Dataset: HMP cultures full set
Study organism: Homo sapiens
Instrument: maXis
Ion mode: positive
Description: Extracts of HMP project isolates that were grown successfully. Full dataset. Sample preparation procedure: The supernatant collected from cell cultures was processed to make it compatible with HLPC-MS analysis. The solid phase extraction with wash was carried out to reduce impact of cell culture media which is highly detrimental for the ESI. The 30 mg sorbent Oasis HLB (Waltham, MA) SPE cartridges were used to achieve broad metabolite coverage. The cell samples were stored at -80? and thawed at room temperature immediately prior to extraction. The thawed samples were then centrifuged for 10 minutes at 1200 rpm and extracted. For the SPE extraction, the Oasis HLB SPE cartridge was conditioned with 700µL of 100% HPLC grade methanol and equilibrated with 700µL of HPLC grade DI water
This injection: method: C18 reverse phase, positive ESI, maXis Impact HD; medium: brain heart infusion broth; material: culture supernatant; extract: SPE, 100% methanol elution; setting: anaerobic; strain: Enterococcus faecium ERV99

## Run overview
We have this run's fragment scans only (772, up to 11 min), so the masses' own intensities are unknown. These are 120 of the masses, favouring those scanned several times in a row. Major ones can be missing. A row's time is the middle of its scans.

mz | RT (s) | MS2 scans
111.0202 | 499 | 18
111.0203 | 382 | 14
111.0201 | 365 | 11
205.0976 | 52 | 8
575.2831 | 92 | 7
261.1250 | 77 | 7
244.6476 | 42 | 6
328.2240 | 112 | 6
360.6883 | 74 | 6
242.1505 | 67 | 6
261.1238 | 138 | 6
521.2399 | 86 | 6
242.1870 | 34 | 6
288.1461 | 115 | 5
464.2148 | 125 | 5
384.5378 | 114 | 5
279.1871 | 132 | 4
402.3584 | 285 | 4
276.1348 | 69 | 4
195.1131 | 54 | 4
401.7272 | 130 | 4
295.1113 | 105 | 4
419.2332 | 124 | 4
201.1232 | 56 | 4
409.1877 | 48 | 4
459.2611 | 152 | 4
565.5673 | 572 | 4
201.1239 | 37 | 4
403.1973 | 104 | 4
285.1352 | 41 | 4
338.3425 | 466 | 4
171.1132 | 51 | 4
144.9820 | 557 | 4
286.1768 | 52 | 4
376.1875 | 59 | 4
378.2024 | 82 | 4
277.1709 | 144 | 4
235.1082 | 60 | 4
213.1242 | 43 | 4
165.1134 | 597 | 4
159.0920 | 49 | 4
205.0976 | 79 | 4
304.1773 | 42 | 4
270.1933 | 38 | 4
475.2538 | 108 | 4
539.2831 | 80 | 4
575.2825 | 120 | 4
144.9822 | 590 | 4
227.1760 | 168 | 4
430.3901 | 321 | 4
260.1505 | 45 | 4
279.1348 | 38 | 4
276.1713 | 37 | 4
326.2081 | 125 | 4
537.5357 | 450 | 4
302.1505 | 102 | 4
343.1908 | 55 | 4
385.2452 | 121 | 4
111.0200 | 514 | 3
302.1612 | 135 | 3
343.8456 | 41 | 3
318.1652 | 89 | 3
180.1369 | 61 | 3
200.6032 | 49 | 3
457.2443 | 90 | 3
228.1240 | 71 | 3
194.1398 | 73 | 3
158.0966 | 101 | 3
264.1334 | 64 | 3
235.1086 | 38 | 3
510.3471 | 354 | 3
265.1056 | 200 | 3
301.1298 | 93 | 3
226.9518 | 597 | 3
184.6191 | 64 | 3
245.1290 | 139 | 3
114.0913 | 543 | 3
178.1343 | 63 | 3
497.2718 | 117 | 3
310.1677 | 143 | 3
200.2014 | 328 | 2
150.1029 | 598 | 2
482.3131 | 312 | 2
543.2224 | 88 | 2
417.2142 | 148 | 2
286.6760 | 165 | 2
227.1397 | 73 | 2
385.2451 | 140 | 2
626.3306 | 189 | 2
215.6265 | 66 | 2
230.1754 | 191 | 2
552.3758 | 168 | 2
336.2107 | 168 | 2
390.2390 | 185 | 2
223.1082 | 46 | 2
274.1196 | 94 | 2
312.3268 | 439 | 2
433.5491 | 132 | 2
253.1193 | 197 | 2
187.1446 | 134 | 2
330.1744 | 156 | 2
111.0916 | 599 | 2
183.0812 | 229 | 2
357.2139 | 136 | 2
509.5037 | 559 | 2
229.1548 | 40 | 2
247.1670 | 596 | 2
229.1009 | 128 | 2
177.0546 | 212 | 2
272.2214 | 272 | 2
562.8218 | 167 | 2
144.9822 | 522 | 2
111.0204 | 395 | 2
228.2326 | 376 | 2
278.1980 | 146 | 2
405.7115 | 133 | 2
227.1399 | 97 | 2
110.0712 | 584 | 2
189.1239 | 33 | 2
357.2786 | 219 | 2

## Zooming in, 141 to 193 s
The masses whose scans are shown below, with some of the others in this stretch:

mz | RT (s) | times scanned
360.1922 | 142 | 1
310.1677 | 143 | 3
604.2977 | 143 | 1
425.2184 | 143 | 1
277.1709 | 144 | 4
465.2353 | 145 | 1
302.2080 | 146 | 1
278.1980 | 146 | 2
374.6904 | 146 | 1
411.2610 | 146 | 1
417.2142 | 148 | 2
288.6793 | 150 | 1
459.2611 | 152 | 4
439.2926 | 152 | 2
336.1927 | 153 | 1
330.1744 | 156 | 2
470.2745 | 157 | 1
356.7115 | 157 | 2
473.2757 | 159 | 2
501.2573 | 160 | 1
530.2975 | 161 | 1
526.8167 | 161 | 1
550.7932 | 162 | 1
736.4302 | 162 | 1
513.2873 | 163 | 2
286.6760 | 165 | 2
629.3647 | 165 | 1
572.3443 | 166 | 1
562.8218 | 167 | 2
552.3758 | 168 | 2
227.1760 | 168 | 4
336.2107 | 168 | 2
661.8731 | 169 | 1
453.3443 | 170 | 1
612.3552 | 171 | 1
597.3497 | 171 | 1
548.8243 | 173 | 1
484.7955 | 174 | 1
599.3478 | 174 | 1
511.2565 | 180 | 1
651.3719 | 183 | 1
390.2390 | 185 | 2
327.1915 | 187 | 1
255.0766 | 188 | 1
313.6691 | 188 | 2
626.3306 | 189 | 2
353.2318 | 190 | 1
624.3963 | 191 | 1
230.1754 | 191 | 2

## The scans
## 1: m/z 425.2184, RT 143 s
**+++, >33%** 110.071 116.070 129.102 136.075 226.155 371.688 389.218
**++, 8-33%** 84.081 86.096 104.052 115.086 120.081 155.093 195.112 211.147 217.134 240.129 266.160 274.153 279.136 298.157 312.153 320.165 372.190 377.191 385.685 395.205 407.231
Mass differences fit CH2O to 395.205. By mass alone: 116.070 C5H10NO2+, 115.086 C5H11N2O+, 86.096 C5H12N+, 84.081 C5H10N+. Tentative formulas, best first: C23H29N4O4+ 0.17. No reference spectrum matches.

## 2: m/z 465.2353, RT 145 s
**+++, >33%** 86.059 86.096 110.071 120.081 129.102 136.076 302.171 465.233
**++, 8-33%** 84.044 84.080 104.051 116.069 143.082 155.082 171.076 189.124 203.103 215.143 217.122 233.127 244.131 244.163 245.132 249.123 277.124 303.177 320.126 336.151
C22H33N4O7+; most likely C22H32N4O7 as [M+H]+. No structure assigned. A better scan would help confirm this. Confidence 0.88.
Fragment ions:
- 465.233 precursor
- 320.126 C20H18NO3+
- 302.171 C13H24N3O5+
- 249.123 C13H17N2O3+
- 245.132 C19H17+
- 244.131 C15H18NO2+
- 233.127 C13H17N2O2+
- 217.122 C14H17O2+
- 215.143 C15H19O+
- 203.103 C8H15N2O4+
- 189.124 C8H17N2O3+
- 171.076 C7H11N2O3+
- 155.082 C7H11N2O2+
- 143.082 C6H11N2O2+
- 136.076 C8H10NO+
- 129.102 C6H13N2O+
- 110.071 C5H8N3+
- 86.096 C5H12N+
- 84.080 C5H10N+
- 84.044 C4H6NO+

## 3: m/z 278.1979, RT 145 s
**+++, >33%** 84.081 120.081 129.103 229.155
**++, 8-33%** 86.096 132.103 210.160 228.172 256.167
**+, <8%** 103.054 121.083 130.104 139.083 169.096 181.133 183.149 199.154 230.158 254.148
By mass alone: 129.103 C6H13N2O+, 86.096 C5H12N+, 84.081 C5H10N+. Tentative formulas, best first: C14H24N5O+ 0.20. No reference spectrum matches.

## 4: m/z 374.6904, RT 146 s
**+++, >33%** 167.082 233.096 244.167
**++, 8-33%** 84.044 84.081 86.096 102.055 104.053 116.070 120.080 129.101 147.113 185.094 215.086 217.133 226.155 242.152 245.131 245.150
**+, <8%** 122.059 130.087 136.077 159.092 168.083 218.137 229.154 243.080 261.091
By mass alone: 130.087 C6H12NO2+, 116.070 C5H10NO2+, 102.055 C4H8NO2+, 86.096 C5H12N+, 84.081 C5H10N+, 84.044 C4H6NO+. Formula: undetermined. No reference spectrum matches.

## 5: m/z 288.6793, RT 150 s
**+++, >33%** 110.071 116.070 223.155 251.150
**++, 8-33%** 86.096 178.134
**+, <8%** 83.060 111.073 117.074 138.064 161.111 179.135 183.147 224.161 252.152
By mass alone: 86.096 C5H12N+. Formula: undetermined. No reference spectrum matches.

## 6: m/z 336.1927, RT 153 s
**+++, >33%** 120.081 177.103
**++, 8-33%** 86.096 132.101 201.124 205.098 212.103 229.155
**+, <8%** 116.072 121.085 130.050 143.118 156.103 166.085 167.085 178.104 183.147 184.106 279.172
Tentatively Gly-Leu-Phe, CC(C)CC(NC(=O)CN)C(=O)NC(Cc1ccccc1)C(=O)O or a related isomer (C17H25N3O4, [M+H]+). Confidence 0.51.
Fragment ions:
- 229.155 C11H21N2O3+
- 212.103 C9H14N3O3+
- 205.098 C11H13N2O2+
- 201.124 C9H17N2O3+
- 177.103 C10H13N2O+
- 167.085 C13H11+
- 166.085 C9H12NO2+
- 143.118 C7H15N2O+
- 132.101 C6H14NO2+
- 130.050 C5H8NO3+
- 86.096 C5H12N+
Chance of each structure for C17H25N3O4 [M+H]+:
- Gly-Leu-Phe, CC(C)CC(NC(=O)CN)C(=O)NC(Cc1ccccc1)C(=O)O 28%
- Gly-Phe-Leu, CC(C)CC(NC(=O)C(Cc1ccccc1)NC(=O)CN)C(=O)O 5%
- Gly-Phe-Ile, CCC(C)C(NC(=O)C(Cc1ccccc1)NC(=O)CN)C(=O)O 5%
- Gly-Ile-Phe, CCC(C)C(NC(=O)CN)C(=O)NC(Cc1ccccc1)C(=O)O 5%
- other 57%

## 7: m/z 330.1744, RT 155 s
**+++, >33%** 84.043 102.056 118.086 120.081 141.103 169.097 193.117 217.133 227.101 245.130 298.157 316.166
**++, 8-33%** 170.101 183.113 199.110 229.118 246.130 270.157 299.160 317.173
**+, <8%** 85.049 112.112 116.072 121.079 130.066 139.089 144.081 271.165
By mass alone: 144.081 C10H10N+, 130.066 C9H8N+, 118.086 C5H12NO2+, 112.112 C7H14N+, 102.056 C4H8NO2+. Formula: undetermined. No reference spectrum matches.

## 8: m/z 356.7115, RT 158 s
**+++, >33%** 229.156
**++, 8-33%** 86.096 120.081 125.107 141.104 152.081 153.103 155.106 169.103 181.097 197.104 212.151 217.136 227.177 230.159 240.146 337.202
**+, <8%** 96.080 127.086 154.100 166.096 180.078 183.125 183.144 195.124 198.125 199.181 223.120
By mass alone: 153.103 C8H13N2O+, 125.107 C7H13N2+, 96.080 C6H10N+, 86.096 C5H12N+. Formula: undetermined. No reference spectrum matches.

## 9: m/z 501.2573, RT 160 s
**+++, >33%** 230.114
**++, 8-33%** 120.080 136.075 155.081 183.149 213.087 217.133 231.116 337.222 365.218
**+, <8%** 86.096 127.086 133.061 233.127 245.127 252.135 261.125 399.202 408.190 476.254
By mass alone: 86.096 C5H12N+. Formula: undetermined. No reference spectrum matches.

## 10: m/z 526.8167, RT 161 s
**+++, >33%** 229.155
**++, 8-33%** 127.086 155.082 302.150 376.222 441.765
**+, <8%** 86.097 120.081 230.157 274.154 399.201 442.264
By mass alone: 86.097 C5H12N+. Formula: undetermined. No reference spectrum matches.

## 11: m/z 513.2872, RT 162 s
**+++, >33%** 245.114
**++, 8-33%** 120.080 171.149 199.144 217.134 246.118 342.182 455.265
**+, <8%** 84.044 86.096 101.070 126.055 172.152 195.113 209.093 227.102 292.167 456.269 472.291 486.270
By mass alone: 86.096 C5H12N+, 84.044 C4H6NO+. Formula: undetermined. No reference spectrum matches.

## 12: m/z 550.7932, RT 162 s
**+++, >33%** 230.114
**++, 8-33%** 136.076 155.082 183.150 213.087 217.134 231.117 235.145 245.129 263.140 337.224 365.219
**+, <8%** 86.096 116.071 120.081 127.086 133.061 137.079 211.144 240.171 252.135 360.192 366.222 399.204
By mass alone: 116.071 C5H10NO2+. Formula: undetermined. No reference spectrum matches.

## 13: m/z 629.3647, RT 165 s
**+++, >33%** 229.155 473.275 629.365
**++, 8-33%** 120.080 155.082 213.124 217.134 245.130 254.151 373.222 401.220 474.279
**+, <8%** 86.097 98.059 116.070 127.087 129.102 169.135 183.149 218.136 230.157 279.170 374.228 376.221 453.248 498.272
Tentatively CCC(C)C(NC(=O)C1CCCN1C(=O)C(Cc1ccccc1)NC(=O)C1CCCN1C(=O)CN)C(=O)NC(C(=O)O)C(C)C or a related isomer (C32H48N6O7, [M+H]+). Confidence 0.51. Likely class: Polypeptides. A better scan would help confirm this.
Fragment ions:
- 629.365 precursor
- 473.275 C25H37N4O5+
- 401.220 C23H31NO5+•
- 376.221 C20H30N3O4+
- 279.170 C15H23N2O3+
- 245.130 C14H17N2O2+
- 229.155 C11H21N2O3+
- 217.134 C13H17N2O+
- 213.124 C10H17N2O3+
- 183.149 C10H19N2O+
- 155.082 C7H11N2O2+
- 127.087 C6H11N2O+
- 98.059 C5H8NO+
- 86.097 C5H12N+
Chance of each structure for C32H48N6O7 [M+H]+:
- CCC(C)C(NC(=O)C1CCCN1C(=O)C(Cc1ccccc1)NC(=O)C1CCCN1C(=O)CN)C(=O)NC(C(=O)O)C(C)C 34%
- CC(C)CC(NC(=O)C1CCCN1C(=O)C(Cc1ccccc1)NC(=O)C1CCCN1C(=O)CN)C(=O)NC(C(=O)O)C(C)C (in silico) 6%
- other 60%

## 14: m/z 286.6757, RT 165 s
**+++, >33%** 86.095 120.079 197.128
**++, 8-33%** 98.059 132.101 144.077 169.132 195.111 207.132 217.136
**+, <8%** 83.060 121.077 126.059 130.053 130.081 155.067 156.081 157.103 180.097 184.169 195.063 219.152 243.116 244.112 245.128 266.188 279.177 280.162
By mass alone: 86.095 C5H12N+, 83.060 C4H7N2+. Formula: undetermined. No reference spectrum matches.

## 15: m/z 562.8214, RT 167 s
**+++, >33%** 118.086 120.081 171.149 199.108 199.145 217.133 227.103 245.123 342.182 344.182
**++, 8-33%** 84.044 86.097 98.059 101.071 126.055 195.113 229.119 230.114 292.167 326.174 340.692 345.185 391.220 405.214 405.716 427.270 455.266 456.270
By mass alone: 171.149 C9H19N2O+, 126.055 C6H8NO2+, 118.086 C5H12NO2+, 101.071 C4H9N2O+, 86.097 C5H12N+, 84.044 C4H6NO+. Formula: undetermined. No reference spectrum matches.

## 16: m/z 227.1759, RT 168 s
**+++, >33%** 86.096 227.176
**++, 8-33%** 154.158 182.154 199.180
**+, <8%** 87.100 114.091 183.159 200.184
Tentatively Cyclo(L-leucyl-leucyl), CC(C)CC1NC(=O)C(CC(C)C)NC1=O or a related isomer (C12H22N2O2, [M+H]+). Confidence 0.51. Likely class: Carboxylic acids and derivatives.
Fragment ions:
- 227.176 precursor
- 199.180 C11H23N2O+
- 182.154 C11H20NO+
- 154.158 C10H20N+
- 114.091 C6H12NO+
- 86.096 C5H12N+

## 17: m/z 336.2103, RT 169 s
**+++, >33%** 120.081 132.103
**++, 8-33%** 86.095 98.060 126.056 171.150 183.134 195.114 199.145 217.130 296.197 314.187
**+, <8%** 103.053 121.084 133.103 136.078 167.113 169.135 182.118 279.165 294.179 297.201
By mass alone: 171.150 C9H19N2O+, 126.056 C6H8NO2+, 98.060 C5H8NO+, 86.095 C5H12N+. Formula: undetermined. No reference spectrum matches.

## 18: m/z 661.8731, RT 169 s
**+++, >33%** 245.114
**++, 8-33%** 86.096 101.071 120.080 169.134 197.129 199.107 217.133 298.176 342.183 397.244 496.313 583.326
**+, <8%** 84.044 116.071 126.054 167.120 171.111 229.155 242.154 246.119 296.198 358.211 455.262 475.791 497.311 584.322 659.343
By mass alone: 116.071 C5H10NO2+, 101.071 C4H9N2O+, 86.096 C5H12N+. Formula: undetermined. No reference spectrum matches.

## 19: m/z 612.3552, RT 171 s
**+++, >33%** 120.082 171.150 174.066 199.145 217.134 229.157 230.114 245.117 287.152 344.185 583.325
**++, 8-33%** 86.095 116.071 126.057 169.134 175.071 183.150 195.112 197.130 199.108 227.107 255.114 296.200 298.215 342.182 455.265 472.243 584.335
By mass alone: 171.150 C9H19N2O+, 169.134 C9H17N2O+, 116.071 C5H10NO2+. Formula: undetermined. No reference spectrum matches.

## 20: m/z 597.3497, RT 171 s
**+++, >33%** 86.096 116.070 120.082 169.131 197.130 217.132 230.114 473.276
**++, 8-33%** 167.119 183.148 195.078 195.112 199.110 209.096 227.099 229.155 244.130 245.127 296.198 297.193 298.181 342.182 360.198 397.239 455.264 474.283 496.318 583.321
By mass alone: 116.070 C5H10NO2+, 86.096 C5H12N+. Formula: undetermined. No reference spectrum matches.

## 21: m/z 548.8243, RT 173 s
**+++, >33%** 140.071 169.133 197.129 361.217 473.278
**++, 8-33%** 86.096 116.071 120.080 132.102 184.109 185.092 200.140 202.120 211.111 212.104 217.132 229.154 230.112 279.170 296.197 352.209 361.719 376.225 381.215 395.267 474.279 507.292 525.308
By mass alone: 140.071 C7H10NO2+, 116.071 C5H10NO2+, 86.096 C5H12N+. Formula: undetermined. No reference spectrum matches.

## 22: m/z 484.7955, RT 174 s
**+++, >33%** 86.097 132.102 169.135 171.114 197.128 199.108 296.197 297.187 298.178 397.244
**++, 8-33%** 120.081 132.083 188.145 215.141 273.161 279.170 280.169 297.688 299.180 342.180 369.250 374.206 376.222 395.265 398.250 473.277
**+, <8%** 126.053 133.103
By mass alone: 86.097 C5H12N+. Formula: undetermined. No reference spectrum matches.

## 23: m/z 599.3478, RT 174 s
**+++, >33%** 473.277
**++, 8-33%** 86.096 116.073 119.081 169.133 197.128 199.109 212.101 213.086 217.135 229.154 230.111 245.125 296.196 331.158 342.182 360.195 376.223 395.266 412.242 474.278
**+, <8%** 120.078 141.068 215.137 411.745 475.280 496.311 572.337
By mass alone: 119.081 C4H11N2O2+, 86.096 C5H12N+. Formula: undetermined. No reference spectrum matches.

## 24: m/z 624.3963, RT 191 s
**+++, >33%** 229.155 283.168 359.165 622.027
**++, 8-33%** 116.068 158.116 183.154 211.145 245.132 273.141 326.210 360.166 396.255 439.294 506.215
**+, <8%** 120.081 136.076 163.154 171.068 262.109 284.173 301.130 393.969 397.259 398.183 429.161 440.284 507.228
Ion formula probably C31H54N5O8+. Confidence 0.77.
Fragment ions:
- 440.284 C21H38N5O5+
- 439.294 C24H41NO6+•
- 398.183 C19H28NO8+
- 397.259 C22H37O6+
- 396.255 C18H38NO8+
- 326.210 C21H28NO2+
- 283.168 C19H23O2+
- 273.141 C7H21N4O7+
- 245.132 C19H17+
- 229.155 C11H21N2O3+
- 211.145 C11H19N2O2+
- 163.154 C6H19N4O+
- 158.116 C8H16NO2+
- 136.076 C8H10NO+

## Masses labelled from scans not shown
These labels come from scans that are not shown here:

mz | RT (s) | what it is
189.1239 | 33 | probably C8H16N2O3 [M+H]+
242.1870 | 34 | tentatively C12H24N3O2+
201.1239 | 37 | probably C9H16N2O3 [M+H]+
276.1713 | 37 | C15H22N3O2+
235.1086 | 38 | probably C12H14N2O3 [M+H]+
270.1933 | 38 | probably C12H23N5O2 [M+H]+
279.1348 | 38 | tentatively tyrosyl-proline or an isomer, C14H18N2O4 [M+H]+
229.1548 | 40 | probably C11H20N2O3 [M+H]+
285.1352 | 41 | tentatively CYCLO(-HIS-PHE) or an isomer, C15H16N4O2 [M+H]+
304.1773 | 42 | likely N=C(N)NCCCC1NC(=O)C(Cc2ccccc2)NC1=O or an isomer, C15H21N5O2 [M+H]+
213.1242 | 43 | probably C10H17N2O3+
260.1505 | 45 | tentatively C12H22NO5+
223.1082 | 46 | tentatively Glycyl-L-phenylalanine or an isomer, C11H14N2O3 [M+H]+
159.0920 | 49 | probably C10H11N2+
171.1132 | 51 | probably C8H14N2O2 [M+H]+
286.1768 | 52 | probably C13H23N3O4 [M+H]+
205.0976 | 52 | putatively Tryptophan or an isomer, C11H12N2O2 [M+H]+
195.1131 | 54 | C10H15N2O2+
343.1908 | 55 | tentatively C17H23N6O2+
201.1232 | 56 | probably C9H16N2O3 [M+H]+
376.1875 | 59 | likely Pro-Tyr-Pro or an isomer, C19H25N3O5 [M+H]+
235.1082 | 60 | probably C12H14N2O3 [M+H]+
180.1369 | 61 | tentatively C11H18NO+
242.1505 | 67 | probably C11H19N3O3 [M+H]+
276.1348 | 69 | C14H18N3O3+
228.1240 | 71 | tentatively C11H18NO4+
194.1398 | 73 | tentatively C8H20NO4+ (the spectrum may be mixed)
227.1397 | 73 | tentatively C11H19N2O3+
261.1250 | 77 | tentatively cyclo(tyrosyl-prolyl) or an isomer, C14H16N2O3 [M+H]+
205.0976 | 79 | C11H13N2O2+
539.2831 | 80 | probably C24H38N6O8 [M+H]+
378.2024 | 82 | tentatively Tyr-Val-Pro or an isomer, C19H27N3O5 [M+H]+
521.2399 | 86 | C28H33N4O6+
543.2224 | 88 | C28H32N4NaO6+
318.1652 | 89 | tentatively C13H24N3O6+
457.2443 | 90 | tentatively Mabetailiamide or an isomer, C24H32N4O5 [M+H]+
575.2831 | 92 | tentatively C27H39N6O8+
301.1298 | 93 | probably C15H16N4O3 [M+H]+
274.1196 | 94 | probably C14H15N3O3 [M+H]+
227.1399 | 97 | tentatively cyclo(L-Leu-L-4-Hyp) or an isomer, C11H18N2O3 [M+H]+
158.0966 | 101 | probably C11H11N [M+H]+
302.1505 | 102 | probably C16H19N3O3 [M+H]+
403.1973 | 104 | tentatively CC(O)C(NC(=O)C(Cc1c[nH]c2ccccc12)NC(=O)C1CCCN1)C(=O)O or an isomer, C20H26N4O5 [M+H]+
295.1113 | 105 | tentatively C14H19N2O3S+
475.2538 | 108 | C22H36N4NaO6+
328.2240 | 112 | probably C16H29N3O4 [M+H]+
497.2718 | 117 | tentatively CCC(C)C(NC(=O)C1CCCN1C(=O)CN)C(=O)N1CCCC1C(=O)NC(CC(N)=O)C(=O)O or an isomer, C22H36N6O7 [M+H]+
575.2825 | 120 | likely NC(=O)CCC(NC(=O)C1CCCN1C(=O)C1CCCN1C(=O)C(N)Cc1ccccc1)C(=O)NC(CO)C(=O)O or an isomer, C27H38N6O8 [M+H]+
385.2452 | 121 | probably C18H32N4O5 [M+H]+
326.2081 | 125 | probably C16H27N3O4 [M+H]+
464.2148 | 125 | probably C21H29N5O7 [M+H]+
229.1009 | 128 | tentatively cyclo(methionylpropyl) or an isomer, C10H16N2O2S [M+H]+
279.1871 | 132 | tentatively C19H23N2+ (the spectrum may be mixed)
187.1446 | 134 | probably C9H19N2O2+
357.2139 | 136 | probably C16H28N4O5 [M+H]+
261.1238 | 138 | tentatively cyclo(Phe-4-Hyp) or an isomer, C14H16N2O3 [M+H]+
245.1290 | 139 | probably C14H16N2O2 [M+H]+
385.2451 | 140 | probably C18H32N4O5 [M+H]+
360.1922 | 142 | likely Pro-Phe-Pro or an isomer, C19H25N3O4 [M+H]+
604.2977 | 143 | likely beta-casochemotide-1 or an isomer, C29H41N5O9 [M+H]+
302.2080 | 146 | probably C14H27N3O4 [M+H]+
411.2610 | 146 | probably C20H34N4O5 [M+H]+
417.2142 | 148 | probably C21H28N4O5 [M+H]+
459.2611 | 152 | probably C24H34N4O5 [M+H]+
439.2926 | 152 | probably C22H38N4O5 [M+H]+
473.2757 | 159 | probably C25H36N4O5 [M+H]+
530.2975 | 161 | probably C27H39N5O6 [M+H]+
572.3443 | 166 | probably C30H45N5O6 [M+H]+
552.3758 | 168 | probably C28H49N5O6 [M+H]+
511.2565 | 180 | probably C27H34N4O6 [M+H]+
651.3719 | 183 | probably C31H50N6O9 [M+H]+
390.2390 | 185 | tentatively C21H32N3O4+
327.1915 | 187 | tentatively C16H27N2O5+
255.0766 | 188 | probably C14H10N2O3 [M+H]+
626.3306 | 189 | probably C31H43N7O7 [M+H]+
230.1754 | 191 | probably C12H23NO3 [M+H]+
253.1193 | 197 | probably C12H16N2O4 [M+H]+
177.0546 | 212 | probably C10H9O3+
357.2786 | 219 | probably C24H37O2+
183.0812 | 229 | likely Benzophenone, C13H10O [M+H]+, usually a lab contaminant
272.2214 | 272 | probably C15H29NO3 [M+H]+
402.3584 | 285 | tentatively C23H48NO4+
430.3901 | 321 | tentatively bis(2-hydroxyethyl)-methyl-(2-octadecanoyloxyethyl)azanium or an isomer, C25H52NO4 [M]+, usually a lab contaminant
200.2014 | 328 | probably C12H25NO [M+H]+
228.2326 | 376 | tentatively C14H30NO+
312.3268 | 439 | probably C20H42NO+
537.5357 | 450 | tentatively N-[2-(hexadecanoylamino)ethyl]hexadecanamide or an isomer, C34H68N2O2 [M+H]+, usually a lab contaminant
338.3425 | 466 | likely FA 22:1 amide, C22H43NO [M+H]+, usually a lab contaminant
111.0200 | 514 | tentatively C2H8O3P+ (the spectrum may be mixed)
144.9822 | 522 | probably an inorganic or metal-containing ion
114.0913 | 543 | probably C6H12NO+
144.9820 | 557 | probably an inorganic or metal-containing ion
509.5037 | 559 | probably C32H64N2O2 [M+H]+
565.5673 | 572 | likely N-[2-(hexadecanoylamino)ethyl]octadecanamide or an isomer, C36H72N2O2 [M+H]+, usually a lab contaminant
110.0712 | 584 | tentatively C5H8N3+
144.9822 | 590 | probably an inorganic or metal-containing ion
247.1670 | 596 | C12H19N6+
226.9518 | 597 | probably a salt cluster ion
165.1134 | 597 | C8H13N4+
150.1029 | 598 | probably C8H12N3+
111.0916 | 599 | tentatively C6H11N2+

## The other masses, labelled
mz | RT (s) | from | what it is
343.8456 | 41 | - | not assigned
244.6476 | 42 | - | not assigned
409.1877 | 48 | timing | probably [2M+H]+ of the molecule that gives 205.0976 (putatively Tryptophan or an isomer)
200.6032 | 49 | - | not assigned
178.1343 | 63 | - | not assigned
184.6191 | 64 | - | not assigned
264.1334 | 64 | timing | probably [M+Na]+ of the molecule that gives 242.1505 (C11H19N3O3)
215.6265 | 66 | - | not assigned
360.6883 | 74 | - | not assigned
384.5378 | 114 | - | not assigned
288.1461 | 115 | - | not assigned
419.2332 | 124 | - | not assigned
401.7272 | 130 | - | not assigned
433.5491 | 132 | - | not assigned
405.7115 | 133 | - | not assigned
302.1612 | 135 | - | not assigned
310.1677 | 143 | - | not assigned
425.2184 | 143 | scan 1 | not assigned
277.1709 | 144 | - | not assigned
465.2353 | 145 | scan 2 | probably C22H32N4O7 [M+H]+
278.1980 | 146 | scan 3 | not assigned
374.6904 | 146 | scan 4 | not assigned
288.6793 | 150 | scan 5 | not assigned
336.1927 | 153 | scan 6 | tentatively Gly-Leu-Phe or an isomer, C17H25N3O4 [M+H]+
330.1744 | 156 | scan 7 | not assigned
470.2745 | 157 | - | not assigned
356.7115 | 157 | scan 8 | not assigned
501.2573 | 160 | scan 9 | not assigned
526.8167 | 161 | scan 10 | not assigned
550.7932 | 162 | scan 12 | not assigned
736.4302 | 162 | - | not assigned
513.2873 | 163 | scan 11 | not assigned
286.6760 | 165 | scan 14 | not assigned
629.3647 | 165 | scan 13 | tentatively CCC(C)C(NC(=O)C1CCCN1C(=O)C(Cc1ccccc1)NC(=O)C1CCCN1C(=O)CN)C(=O)NC(C(=O)O)C(C)C or an isomer, C32H48N6O7 [M+H]+
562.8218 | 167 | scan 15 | not assigned
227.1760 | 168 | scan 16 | tentatively Cyclo(L-leucyl-leucyl) or an isomer, C12H22N2O2 [M+H]+
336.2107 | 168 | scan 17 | not assigned
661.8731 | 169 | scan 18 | not assigned
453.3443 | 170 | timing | probably [2M+H]+ of the molecule that gives 227.1760 (tentatively Cyclo(L-leucyl-leucyl) or an isomer)
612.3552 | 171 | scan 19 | not assigned
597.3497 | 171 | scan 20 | not assigned
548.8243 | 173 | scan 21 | not assigned
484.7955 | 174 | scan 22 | not assigned
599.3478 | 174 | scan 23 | not assigned
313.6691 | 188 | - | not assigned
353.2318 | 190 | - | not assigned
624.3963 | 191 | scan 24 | tentatively C31H54N5O8+
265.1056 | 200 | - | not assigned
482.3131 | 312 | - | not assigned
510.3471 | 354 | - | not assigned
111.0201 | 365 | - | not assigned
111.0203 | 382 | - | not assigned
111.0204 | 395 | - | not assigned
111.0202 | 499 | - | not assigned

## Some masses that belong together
- At 52 s, 2 masses probably come from one molecule, putatively Tryptophan or an isomer (C11H12N2O2): 205.0976 [M+H]+ and 409.1877 [2M+H]+.
- At 67 s, 2 masses probably come from one molecule, C11H19N3O3: 242.1505 [M+H]+ and 264.1334 [M+Na]+.
- At 168 s, 2 masses probably come from one molecule, tentatively Cyclo(L-leucyl-leucyl) or an isomer (C12H22N2O2): 227.1760 [M+H]+ and 453.3443 [2M+H]+.